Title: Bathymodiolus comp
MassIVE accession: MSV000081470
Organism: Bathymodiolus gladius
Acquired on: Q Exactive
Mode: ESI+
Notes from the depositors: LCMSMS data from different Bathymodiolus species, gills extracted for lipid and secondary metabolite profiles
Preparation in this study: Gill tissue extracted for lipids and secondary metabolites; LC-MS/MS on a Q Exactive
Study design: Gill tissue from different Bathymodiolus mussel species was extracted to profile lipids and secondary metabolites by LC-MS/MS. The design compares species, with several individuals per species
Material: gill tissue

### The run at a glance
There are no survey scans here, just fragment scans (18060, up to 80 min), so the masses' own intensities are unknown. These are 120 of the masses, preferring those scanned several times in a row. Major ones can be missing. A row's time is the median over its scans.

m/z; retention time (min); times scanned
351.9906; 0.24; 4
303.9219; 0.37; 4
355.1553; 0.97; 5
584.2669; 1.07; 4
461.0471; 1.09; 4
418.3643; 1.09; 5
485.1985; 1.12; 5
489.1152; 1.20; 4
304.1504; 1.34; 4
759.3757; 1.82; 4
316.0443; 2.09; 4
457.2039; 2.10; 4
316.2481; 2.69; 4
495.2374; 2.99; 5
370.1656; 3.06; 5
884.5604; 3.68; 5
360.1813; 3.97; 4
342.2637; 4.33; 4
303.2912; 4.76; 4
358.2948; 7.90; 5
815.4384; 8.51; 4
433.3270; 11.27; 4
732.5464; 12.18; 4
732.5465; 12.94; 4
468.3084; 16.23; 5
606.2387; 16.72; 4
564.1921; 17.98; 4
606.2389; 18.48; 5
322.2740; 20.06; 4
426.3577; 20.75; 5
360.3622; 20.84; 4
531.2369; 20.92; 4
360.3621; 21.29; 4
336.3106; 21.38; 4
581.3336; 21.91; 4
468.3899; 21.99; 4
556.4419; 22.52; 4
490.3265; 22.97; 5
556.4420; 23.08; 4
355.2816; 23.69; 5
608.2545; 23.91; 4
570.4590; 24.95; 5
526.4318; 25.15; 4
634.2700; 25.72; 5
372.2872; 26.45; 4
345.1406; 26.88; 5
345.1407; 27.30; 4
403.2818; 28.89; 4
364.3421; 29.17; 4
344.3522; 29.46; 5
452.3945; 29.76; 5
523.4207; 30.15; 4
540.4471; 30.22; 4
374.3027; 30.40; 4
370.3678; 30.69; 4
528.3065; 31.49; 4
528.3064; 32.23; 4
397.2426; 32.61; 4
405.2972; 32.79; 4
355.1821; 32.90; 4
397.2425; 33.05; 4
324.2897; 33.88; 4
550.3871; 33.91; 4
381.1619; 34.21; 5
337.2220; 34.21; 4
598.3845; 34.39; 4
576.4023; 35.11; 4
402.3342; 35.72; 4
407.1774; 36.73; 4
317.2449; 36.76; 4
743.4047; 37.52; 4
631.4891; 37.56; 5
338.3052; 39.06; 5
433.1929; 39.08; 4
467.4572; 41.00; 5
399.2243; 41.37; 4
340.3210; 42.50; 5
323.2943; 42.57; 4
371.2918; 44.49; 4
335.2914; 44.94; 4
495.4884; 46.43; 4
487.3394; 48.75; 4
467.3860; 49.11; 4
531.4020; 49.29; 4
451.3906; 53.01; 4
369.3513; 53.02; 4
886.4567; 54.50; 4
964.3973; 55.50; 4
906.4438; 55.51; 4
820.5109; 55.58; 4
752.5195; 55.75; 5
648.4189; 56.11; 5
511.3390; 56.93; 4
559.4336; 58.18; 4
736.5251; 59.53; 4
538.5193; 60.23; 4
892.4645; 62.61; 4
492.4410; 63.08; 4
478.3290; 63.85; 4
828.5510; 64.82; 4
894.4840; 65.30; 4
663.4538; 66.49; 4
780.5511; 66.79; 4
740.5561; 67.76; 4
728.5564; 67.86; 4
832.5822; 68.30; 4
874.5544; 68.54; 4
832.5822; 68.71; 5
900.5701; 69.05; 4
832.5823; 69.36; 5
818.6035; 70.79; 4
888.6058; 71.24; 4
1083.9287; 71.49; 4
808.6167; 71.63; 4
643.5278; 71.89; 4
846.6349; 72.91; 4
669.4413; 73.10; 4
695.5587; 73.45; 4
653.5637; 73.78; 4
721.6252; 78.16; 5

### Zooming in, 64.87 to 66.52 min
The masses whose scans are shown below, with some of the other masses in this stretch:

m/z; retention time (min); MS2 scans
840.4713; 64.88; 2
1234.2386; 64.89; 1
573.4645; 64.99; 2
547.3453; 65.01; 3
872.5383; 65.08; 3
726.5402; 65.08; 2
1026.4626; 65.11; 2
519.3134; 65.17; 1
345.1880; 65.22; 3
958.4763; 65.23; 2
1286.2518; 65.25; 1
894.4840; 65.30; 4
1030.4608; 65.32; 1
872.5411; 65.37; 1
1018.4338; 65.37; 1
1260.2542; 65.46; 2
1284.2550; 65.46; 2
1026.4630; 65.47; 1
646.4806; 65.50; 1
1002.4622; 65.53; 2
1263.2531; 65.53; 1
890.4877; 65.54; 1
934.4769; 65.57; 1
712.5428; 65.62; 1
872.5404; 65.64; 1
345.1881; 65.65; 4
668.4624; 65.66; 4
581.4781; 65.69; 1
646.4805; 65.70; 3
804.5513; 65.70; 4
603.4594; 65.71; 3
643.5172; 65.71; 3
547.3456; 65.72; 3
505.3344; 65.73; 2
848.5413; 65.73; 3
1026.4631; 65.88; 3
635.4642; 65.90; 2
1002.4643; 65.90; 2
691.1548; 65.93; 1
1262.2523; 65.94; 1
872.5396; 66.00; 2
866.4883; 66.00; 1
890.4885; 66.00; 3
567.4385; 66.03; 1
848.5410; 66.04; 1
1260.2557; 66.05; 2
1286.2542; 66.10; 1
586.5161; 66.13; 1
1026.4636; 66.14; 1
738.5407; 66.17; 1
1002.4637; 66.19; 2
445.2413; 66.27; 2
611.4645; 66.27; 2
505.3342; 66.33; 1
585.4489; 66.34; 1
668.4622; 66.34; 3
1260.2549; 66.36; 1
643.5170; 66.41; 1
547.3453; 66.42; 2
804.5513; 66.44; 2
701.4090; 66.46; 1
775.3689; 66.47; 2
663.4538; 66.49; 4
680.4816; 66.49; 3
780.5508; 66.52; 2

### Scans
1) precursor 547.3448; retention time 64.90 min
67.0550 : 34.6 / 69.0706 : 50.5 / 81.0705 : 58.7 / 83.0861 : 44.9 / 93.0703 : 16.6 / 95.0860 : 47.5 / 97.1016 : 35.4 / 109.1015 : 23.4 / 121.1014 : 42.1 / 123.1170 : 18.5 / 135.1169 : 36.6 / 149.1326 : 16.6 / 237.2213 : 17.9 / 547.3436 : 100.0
Fragments with one fitting formula: 149.1326 C11H17+, 135.1169 C10H15+, 123.1170 C9H15+, 121.1014 C9H13+, 109.1015 C8H13+, 97.1016 C7H13+, 95.0860 C7H11+, 93.0703 C7H9+, 83.0861 C6H11+, 81.0705 C6H9+.

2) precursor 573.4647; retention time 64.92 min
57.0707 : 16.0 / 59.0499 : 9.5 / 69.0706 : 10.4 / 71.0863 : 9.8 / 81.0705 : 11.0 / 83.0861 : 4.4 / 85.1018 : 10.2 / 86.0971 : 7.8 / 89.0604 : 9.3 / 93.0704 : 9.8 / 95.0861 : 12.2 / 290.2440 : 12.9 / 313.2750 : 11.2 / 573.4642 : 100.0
Fragments with one fitting formula: 95.0861 C7H11+, 93.0704 C7H9+, 89.0604 C4H9O2+, 86.0971 C5H12N+, 85.1018 C6H13+, 83.0861 C6H11+, 81.0705 C6H9+.

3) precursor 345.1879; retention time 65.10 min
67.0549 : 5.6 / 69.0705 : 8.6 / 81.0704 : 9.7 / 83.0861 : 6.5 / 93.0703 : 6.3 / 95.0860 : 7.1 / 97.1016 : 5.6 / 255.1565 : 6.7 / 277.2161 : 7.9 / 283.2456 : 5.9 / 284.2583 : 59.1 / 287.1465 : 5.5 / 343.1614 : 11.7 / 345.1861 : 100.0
Fragments with one fitting formula: 97.1016 C7H13+, 95.0860 C7H11+, 93.0703 C7H9+, 83.0861 C6H11+, 81.0704 C6H9+, 69.0705 C5H9+, 67.0549 C5H7+.

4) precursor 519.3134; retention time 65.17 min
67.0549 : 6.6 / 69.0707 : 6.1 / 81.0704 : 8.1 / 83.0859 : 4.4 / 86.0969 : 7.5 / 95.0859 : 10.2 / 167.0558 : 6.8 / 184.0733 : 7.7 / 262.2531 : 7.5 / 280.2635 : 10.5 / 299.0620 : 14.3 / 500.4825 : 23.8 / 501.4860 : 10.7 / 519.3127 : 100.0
Fragments with one fitting formula: 95.0859 C7H11+, 86.0969 C5H12N+, 83.0859 C6H11+, 81.0704 C6H9+.

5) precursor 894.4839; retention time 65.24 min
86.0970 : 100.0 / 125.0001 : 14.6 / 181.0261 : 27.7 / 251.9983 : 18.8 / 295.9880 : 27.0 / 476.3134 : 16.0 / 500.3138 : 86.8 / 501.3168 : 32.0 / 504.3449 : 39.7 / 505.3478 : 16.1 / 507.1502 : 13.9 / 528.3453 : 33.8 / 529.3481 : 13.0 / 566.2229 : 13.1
Fragments with one fitting formula: 86.0970 C5H12N+.

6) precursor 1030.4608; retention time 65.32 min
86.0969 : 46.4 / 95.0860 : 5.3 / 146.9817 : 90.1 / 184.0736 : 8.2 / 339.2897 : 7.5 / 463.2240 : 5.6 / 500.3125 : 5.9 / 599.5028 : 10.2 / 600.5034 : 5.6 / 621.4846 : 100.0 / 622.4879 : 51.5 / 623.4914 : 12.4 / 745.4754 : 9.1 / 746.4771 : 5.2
Fragments with one fitting formula: 95.0860 C7H11+, 86.0969 C5H12N+.

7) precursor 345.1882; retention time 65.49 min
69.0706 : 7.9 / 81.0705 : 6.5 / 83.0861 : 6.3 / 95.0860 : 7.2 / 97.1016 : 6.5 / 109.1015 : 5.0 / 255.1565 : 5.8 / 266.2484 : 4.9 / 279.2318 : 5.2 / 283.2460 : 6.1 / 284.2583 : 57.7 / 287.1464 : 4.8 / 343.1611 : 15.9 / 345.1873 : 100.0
Fragments with one fitting formula: 109.1015 C8H13+, 97.1016 C7H13+, 95.0860 C7H11+, 83.0861 C6H11+, 81.0705 C6H9+, 69.0706 C5H9+.

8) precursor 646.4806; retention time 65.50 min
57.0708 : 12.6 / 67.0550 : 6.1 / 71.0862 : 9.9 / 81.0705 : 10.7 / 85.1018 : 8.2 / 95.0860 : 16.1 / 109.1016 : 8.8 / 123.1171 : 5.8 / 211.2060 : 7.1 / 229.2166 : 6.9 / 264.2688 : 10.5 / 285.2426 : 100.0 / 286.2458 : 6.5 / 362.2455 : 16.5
A weak lead: PE O-30:2, C35H68NO7P, [M+H]+. Confidence 0.74.
Peaks:
  57.0708 = C4H9+
  67.0550 = C5H7+
  71.0862 = C5H11+
  81.0705 = C6H9+
  85.1018 = C6H13+
  95.0860 = C7H11+
  109.1016 = C8H13+
  123.1171 = C9H15+
  211.2060 = C14H27O+
  229.2166 = C14H29O2+
  264.2688 = C18H34N+
  285.2426 = C17H33O3+
  362.2455 = C18H37NO4P+

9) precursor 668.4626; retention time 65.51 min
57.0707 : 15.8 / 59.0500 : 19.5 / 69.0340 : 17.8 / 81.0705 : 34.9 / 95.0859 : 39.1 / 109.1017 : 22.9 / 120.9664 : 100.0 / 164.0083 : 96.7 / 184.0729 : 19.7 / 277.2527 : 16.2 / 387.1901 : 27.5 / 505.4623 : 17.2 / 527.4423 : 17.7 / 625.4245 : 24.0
Composition C35H68NNaO7P+; not identified further. Confidence 0.96. Likely class: Glycerophospholipids.
Peaks:
  57.0707 = C4H9+
  59.0500 = C3H7O+
  69.0340 = C4H5O+
  81.0705 = C6H9+
  95.0859 = C7H11+
  109.1017 = C8H13+
  164.0083 = C2H8NNaO4P+
  277.2527 = C19H33O+
  505.4623 = C33H61O3+

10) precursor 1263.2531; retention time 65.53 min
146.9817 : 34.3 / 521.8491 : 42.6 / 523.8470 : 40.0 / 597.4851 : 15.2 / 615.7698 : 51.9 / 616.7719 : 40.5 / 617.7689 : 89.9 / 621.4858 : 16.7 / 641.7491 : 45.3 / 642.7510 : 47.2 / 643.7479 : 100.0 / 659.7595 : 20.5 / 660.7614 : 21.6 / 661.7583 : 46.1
Unknown.

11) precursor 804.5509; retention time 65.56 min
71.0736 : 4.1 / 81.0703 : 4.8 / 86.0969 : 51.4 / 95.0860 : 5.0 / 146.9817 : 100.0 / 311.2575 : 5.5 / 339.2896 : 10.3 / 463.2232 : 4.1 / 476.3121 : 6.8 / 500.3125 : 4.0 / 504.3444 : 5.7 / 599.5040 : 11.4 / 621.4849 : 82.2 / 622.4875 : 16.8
A weak lead: PC 36:4, C44H80NO8P, [M+Na]+. Confidence 0.58.
Peaks:
  81.0703 = C6H9+
  86.0969 = C5H12N+
  95.0860 = C7H11+
  146.9817 = C2H5NaO4P+
  311.2575 = C17H36NaO3+
  339.2896 = C21H39O3+
  463.2232 = C23H37NaO6P+
  476.3121 = C22H48NNaO6P+
  500.3125 = C24H48NNaO6P+
  504.3444 = C24H52NNaO6P+

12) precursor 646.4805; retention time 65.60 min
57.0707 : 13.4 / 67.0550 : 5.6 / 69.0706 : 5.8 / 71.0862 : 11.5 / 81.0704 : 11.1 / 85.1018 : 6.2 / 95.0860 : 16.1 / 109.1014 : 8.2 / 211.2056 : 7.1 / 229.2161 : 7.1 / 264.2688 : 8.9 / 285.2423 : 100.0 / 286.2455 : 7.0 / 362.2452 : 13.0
Ion formula probably C35H69NO7P+.

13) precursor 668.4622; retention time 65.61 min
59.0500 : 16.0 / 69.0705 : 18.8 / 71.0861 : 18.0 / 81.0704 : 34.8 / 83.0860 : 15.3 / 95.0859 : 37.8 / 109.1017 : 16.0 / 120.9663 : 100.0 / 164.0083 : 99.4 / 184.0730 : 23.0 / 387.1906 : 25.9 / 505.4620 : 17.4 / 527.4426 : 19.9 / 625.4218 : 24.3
Composition C35H68NNaO7P+; not identified further. Confidence 0.96. Likely class: Glycerophospholipids.
Peaks:
  59.0500 = C3H7O+
  69.0705 = C5H9+
  71.0861 = C5H11+
  81.0704 = C6H9+
  83.0860 = C6H11+
  95.0859 = C7H11+
  109.1017 = C8H13+
  164.0083 = C2H8NNaO4P+
  625.4218 = C33H63NaO7P+

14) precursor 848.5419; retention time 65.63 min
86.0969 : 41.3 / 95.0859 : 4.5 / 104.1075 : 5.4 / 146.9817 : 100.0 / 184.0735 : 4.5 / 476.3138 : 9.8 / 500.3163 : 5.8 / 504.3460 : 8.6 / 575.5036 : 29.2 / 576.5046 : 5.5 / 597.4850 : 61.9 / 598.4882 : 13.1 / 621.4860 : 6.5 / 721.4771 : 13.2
Fragments with one fitting formula: 104.1075 C5H14NO+, 86.0969 C5H12N+.

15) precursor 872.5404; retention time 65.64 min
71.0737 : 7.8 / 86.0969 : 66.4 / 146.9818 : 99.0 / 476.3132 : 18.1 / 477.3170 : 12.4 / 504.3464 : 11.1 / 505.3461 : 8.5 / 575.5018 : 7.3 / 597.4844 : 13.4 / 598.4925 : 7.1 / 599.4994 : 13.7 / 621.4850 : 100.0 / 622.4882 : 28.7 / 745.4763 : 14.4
Fragments with one fitting formula: 86.0969 C5H12N+.

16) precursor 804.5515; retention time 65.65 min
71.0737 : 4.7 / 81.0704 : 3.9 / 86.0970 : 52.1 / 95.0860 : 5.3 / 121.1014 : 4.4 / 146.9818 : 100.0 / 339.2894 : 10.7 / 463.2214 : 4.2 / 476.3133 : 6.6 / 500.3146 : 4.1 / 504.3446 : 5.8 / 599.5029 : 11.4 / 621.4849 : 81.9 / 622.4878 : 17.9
A weak lead: PC 36:4, C44H80NO8P, [M+Na]+. Confidence 0.58.
Peaks:
  86.0970 = C5H12N+
  95.0860 = C7H11+
  121.1014 = C9H13+
  146.9818 = C2H5NaO4P+
  476.3133 = C22H48NNaO6P+
  500.3146 = C26H47NO6P+
  504.3446 = C24H52NNaO6P+
  599.5029 = C37H68NaO4+

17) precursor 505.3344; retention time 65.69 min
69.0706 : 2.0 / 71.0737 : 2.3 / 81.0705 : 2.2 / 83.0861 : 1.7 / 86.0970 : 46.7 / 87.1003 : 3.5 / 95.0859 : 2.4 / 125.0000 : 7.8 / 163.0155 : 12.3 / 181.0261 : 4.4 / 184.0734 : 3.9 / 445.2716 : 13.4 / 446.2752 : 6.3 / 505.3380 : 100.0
Fragments with one fitting formula: 95.0859 C7H11+, 86.0970 C5H12N+.

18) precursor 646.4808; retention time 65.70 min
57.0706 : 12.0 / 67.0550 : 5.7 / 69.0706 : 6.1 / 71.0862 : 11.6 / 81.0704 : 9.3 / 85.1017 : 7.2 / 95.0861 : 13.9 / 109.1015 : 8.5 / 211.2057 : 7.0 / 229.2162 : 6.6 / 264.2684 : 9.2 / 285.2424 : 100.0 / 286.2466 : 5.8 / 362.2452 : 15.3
Ion formula probably C35H69NO7P+. Confidence 0.74.
Peaks:
  57.0706 = C4H9+
  67.0550 = C5H7+
  69.0706 = C5H9+
  71.0862 = C5H11+
  81.0704 = C6H9+
  85.1017 = C6H13+
  95.0861 = C7H11+
  109.1015 = C8H13+
  211.2057 = C14H27O+
  229.2162 = C14H29O2+
  264.2684 = C18H34N+
  285.2424 = C17H33O3+

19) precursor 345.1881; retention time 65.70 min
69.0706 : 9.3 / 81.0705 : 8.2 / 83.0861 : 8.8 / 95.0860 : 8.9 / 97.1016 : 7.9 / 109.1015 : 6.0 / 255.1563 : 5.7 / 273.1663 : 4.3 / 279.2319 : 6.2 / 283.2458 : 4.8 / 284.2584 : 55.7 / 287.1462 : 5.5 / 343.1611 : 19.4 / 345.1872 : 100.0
Fragments with one fitting formula: 109.1015 C8H13+, 97.1016 C7H13+, 95.0860 C7H11+, 83.0861 C6H11+, 81.0705 C6H9+, 69.0706 C5H9+.

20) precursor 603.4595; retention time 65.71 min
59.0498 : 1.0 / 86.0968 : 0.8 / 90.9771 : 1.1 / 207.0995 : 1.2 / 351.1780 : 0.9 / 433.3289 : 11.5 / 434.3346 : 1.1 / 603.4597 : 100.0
Ion formula probably C35H64NaO6+. This ion alone may not settle the call. Confidence 0.53.
Peaks:
  59.0498 = C3H7O+
  207.0995 = C10H16NaO3+
  351.1780 = C17H28NaO6+
  433.3289 = C25H46NaO4+
  603.4597 = C35H64NaO6+ (precursor)

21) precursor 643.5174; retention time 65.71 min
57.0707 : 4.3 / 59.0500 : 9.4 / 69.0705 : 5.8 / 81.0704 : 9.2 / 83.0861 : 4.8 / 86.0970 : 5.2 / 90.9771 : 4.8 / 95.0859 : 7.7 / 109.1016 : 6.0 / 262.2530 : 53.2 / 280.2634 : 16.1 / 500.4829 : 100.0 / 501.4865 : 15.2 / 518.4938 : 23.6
[M+H]+ of C36H71N2O5P; a weak lead is CCCCCCCCCC=CCCC=CC(O)C(COP(=O)(O)CCN)NC(=O)CCCCCCCCCCCCCCC or something close to it. Confidence 0.52. Likely class: Sphingolipids.
Peaks:
  57.0707 = C4H9+
  59.0500 = C3H7O+
  69.0705 = C5H9+
  81.0704 = C6H9+
  83.0861 = C6H11+
  86.0970 = C5H12N+
  95.0859 = C7H11+
  109.1016 = C8H13+
  262.2530 = C18H32N+
  500.4829 = C34H62NO+
  518.4938 = C34H64NO2+
Structure candidates for C36H71N2O5P [M+H]+, most likely first:
  28% CCCCCCCCCC=CCCC=CC(O)C(COP(=O)(O)CCN)NC(=O)CCCCCCCCCCCCCCC
  72% something else

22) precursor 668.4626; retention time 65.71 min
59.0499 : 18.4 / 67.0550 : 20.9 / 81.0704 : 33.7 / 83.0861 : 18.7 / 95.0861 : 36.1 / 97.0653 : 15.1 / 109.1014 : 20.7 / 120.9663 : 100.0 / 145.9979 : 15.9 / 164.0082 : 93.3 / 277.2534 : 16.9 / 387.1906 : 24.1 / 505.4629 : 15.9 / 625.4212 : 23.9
Composition C35H68NNaO7P+; not identified further. Confidence 0.96.
Peaks:
  59.0499 = C3H7O+
  67.0550 = C5H7+
  81.0704 = C6H9+
  83.0861 = C6H11+
  95.0861 = C7H11+
  97.0653 = C6H9O+
  109.1014 = C8H13+
  145.9979 = C2H6NNaO3P+
  164.0082 = C2H8NNaO4P+
  277.2534 = C19H33O+
  505.4629 = C33H61O3+
  625.4212 = C33H63NaO7P+

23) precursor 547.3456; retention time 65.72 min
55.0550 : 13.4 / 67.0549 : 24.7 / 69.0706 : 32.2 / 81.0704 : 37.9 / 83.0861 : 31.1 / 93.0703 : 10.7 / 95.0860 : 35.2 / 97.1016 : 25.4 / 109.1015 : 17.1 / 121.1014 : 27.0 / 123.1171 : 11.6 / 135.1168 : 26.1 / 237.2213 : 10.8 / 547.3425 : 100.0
Fragments with one fitting formula: 135.1168 C10H15+, 123.1171 C9H15+, 121.1014 C9H13+, 109.1015 C8H13+, 97.1016 C7H13+, 95.0860 C7H11+, 93.0703 C7H9+, 83.0861 C6H11+, 81.0704 C6H9+, 69.0706 C5H9+, 67.0549 C5H7+.

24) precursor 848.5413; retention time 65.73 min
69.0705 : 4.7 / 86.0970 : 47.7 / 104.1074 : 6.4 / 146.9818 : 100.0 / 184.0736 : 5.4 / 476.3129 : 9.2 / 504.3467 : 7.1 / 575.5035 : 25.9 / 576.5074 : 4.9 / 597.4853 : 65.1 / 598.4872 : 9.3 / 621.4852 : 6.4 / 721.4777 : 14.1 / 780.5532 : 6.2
Fragments with one fitting formula: 104.1074 C5H14NO+, 86.0970 C5H12N+.

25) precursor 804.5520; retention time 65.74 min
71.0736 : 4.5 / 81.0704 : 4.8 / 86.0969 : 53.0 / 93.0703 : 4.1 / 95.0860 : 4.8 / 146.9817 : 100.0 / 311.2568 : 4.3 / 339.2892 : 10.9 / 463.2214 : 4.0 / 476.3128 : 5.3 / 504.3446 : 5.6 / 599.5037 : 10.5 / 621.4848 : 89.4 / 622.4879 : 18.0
A weak lead: PC 36:4, C44H80NO8P, [M+Na]+. Confidence 0.58.
Peaks:
  81.0704 = C6H9+
  86.0969 = C5H12N+
  93.0703 = C7H9+
  95.0860 = C7H11+
  146.9817 = C2H5NaO4P+
  311.2568 = C17H36NaO3+
  476.3128 = C22H48NNaO6P+
  504.3446 = C24H52NNaO6P+

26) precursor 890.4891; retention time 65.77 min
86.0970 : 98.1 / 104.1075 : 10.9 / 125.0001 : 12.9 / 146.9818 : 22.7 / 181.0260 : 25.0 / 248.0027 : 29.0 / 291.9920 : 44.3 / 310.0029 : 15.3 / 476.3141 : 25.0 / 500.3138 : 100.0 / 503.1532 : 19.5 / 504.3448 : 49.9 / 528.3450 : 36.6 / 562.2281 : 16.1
Fragments with one fitting formula: 104.1075 C5H14NO+, 86.0970 C5H12N+.

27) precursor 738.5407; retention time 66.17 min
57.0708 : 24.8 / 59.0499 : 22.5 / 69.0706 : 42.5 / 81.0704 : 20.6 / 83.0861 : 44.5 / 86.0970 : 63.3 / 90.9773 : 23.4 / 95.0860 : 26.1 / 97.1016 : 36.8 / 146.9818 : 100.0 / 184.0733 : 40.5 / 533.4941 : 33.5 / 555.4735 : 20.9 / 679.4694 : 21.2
Ion C40H78NNaO7P+, likely [M+Na]+ of C40H78NO7P; structure open. Confidence 0.90. Likely class: Glycerophospholipids.
Peaks:
  57.0708 = C4H9+
  59.0499 = C3H7O+
  69.0706 = C5H9+
  81.0704 = C6H9+
  83.0861 = C6H11+
  86.0970 = C5H12N+
  95.0860 = C7H11+
  97.1016 = C7H13+
  146.9818 = C2H5NaO4P+
  533.4941 = C35H65O3+
  679.4694 = C37H69NaO7P+

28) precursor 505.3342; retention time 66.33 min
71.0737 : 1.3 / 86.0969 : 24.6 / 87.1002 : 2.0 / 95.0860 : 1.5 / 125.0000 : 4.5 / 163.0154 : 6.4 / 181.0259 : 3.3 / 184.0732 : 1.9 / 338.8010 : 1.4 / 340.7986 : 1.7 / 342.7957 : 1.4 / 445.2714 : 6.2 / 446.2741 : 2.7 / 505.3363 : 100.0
Fragments with one fitting formula: 95.0860 C7H11+, 86.0969 C5H12N+.

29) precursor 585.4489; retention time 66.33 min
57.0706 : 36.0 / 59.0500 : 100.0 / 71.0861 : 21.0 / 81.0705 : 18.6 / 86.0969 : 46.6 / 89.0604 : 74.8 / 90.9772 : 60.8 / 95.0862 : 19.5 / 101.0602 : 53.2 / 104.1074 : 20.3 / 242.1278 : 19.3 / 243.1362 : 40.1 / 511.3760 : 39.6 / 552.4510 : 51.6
Fragments with one fitting formula: 104.1074 C5H14NO+, 101.0602 C5H9O2+, 95.0862 C7H11+, 89.0604 C4H9O2+, 86.0969 C5H12N+, 81.0705 C6H9+, 71.0861 C5H11+.

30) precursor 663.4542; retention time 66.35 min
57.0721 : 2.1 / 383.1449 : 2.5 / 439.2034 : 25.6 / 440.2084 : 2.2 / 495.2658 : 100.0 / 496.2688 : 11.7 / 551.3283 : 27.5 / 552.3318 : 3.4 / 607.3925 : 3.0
Likely Tris(2,4-di-tert-butylphenyl)phosphate, CC(C)(C)c1ccc(OP(=O)(Oc2ccc(C(C)(C)C)cc2C(C)(C)C)Oc2ccc(C(C)(C)C)cc2C(C)(C)C)c(C(C)(C)C)c1 (C42H63O4P, [M+H]+).

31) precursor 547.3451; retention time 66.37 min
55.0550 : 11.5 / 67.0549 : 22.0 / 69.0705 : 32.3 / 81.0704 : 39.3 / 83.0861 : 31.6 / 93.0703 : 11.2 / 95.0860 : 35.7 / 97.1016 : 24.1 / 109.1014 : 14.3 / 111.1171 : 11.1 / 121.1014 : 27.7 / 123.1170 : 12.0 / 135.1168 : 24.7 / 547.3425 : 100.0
Fragments with one fitting formula: 135.1168 C10H15+, 123.1170 C9H15+, 121.1014 C9H13+, 111.1171 C8H15+, 109.1014 C8H13+, 97.1016 C7H13+, 95.0860 C7H11+, 93.0703 C7H9+, 83.0861 C6H11+, 81.0704 C6H9+, 69.0705 C5H9+, 67.0549 C5H7+. Ranked ion formulas (unconfirmed): C32H51O5S+, score 0.41.

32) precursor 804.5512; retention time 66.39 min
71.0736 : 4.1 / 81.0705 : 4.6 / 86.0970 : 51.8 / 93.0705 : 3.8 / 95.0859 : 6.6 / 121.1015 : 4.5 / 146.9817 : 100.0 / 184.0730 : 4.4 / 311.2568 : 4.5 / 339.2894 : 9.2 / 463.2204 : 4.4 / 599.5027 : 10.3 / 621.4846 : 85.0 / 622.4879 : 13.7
A weak lead: PC 36:4, C44H80NO8P, [M+Na]+. Confidence 0.58.
Peaks:
  81.0705 = C6H9+
  86.0970 = C5H12N+
  95.0859 = C7H11+
  121.1015 = C9H13+
  146.9817 = C2H5NaO4P+
  311.2568 = C17H36NaO3+
  599.5027 = C37H68NaO4+

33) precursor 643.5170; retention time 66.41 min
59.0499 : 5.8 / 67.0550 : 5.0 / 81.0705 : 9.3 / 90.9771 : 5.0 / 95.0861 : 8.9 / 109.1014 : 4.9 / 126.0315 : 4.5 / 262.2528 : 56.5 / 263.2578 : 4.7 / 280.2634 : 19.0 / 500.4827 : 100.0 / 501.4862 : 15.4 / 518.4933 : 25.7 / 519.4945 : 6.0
[M+H]+ of C36H71N2O5P; a weak lead is CCCCCCCCCC=CCCC=CC(O)C(COP(=O)(O)CCN)NC(=O)CCCCCCCCCCCCCCC or something close to it. Confidence 0.52. Likely class: Sphingolipids.
Peaks:
  59.0499 = C3H7O+
  67.0550 = C5H7+
  81.0705 = C6H9+
  95.0861 = C7H11+
  109.1014 = C8H13+
  126.0315 = C2H9NO3P+
  262.2528 = C18H32N+
  280.2634 = C18H34NO+
  500.4827 = C34H62NO+
  518.4933 = C34H64NO2+
Structure candidates for C36H71N2O5P [M+H]+, most likely first:
  28% CCCCCCCCCC=CCCC=CC(O)C(COP(=O)(O)CCN)NC(=O)CCCCCCCCCCCCCCC
  72% something else

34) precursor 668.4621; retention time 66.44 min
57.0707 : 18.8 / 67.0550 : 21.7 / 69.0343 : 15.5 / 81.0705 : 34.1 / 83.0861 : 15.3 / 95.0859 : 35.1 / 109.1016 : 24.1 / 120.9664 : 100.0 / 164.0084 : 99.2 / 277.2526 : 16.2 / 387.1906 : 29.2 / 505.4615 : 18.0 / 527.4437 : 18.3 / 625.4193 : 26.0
Composition C35H68NNaO7P+; not identified further. Confidence 0.96. Likely class: Glycerophospholipids.
Peaks:
  57.0707 = C4H9+
  67.0550 = C5H7+
  69.0343 = C4H5O+
  81.0705 = C6H9+
  83.0861 = C6H11+
  95.0859 = C7H11+
  109.1016 = C8H13+
  164.0084 = C2H8NNaO4P+
  277.2526 = C19H33O+
  505.4615 = C31H62NaO3+
  527.4437 = C33H60NaO3+

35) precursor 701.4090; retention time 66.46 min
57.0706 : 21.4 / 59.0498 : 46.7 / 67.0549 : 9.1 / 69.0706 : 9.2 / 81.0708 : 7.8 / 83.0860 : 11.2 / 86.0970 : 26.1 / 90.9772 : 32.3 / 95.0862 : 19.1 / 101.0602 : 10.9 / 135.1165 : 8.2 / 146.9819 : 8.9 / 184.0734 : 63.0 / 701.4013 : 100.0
Elutes with scan 30, and the two masses fit one molecule, C42H63O4P, as [M+H]+ there and [M+K]+ here. Without that clue: Fragments with one fitting formula: 101.0602 C5H9O2+, 95.0862 C7H11+, 86.0970 C5H12N+, 83.0860 C6H11+, 67.0549 C5H7+, 59.0498 C3H7O+.

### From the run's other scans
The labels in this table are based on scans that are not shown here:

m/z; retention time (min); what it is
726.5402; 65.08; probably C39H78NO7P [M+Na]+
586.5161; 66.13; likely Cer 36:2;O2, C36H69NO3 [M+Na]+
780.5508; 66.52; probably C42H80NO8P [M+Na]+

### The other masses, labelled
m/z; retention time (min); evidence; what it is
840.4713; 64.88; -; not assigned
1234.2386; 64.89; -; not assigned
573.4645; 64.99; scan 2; not assigned
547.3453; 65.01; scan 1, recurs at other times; not assigned (perhaps background, or a peak's tail)
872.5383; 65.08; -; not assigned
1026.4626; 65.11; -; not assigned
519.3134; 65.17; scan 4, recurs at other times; not assigned (perhaps background, or a peak's tail)
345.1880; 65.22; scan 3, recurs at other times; not assigned (perhaps background, or a peak's tail)
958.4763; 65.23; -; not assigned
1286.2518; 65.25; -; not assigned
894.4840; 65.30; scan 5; not assigned
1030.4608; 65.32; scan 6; not assigned
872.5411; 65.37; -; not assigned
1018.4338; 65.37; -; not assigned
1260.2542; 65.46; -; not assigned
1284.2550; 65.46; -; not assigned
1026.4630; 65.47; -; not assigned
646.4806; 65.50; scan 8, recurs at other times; tentatively PE O-30:2, C35H68NO7P [M+H]+ (perhaps background, or a peak's tail)
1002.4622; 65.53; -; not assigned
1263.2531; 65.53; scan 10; not assigned
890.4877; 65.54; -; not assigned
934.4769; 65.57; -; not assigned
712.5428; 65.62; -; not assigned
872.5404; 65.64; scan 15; not assigned
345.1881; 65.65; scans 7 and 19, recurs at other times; not assigned (perhaps background, or a peak's tail)
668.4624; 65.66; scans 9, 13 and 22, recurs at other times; C35H68NNaO7P+ (perhaps background, or a peak's tail)
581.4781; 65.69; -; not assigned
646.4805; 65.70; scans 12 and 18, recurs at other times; tentatively C35H69NO7P+ (perhaps background, or a peak's tail)
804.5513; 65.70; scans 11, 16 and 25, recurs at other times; tentatively PC 36:4, C44H80NO8P [M+Na]+ (perhaps background, or a peak's tail)
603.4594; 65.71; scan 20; tentatively C35H64NaO6+
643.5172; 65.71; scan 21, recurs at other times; tentatively CCCCCCCCCC=CCCC=CC(O)C(COP(=O)(O)CCN)NC(=O)CCCCCCCCCCCCCCC or an isomer, C36H71N2O5P [M+H]+ (perhaps background, or a peak's tail)
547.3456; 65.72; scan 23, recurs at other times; not assigned (perhaps background, or a peak's tail)
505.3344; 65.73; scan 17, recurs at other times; not assigned (perhaps background, or a peak's tail)
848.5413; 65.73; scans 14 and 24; not assigned
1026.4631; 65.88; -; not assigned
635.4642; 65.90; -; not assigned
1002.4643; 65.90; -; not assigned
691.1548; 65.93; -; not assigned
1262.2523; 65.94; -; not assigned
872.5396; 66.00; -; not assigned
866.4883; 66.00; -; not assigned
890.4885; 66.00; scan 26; not assigned
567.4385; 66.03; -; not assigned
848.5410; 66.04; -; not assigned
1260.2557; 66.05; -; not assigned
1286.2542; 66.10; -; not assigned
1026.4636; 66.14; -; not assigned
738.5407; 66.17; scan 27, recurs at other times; probably C40H78NO7P [M+Na]+ (perhaps background, or a peak's tail)
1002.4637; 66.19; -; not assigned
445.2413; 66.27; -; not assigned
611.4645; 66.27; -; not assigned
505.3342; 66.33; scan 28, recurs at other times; not assigned (perhaps background, or a peak's tail)
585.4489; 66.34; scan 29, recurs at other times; not assigned (perhaps background, or a peak's tail)
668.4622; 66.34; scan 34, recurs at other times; C35H68NNaO7P+ (perhaps background, or a peak's tail)
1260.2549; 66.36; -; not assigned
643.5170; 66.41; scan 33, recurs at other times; tentatively CCCCCCCCCC=CCCC=CC(O)C(COP(=O)(O)CCN)NC(=O)CCCCCCCCCCCCCCC or an isomer, C36H71N2O5P [M+H]+ (perhaps background, or a peak's tail)
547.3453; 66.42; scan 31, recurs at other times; not assigned (perhaps background, or a peak's tail)
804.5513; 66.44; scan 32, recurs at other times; tentatively PC 36:4, C44H80NO8P [M+Na]+ (perhaps background, or a peak's tail)
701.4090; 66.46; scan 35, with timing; probably [M+K]+ of the molecule that gives 663.4538 (likely Tris(2,4-di-tert-butylphenyl)phosphate), usually a lab contaminant
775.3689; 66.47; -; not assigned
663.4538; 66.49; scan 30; likely Tris(2,4-di-tert-butylphenyl)phosphate, C42H63O4P [M+H]+, usually a lab contaminant
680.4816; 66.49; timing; probably [M+NH4]+ of the molecule that gives 663.4538 (likely Tris(2,4-di-tert-butylphenyl)phosphate), usually a lab contaminant

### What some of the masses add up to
- At 66.49 min, 3 masses probably come from one molecule, likely Tris(2,4-di-tert-butylphenyl)phosphate (C42H63O4P), usually a lab contaminant: 663.4538 [M+H]+, 680.4816 [M+NH4]+ and 701.4090 [M+K]+.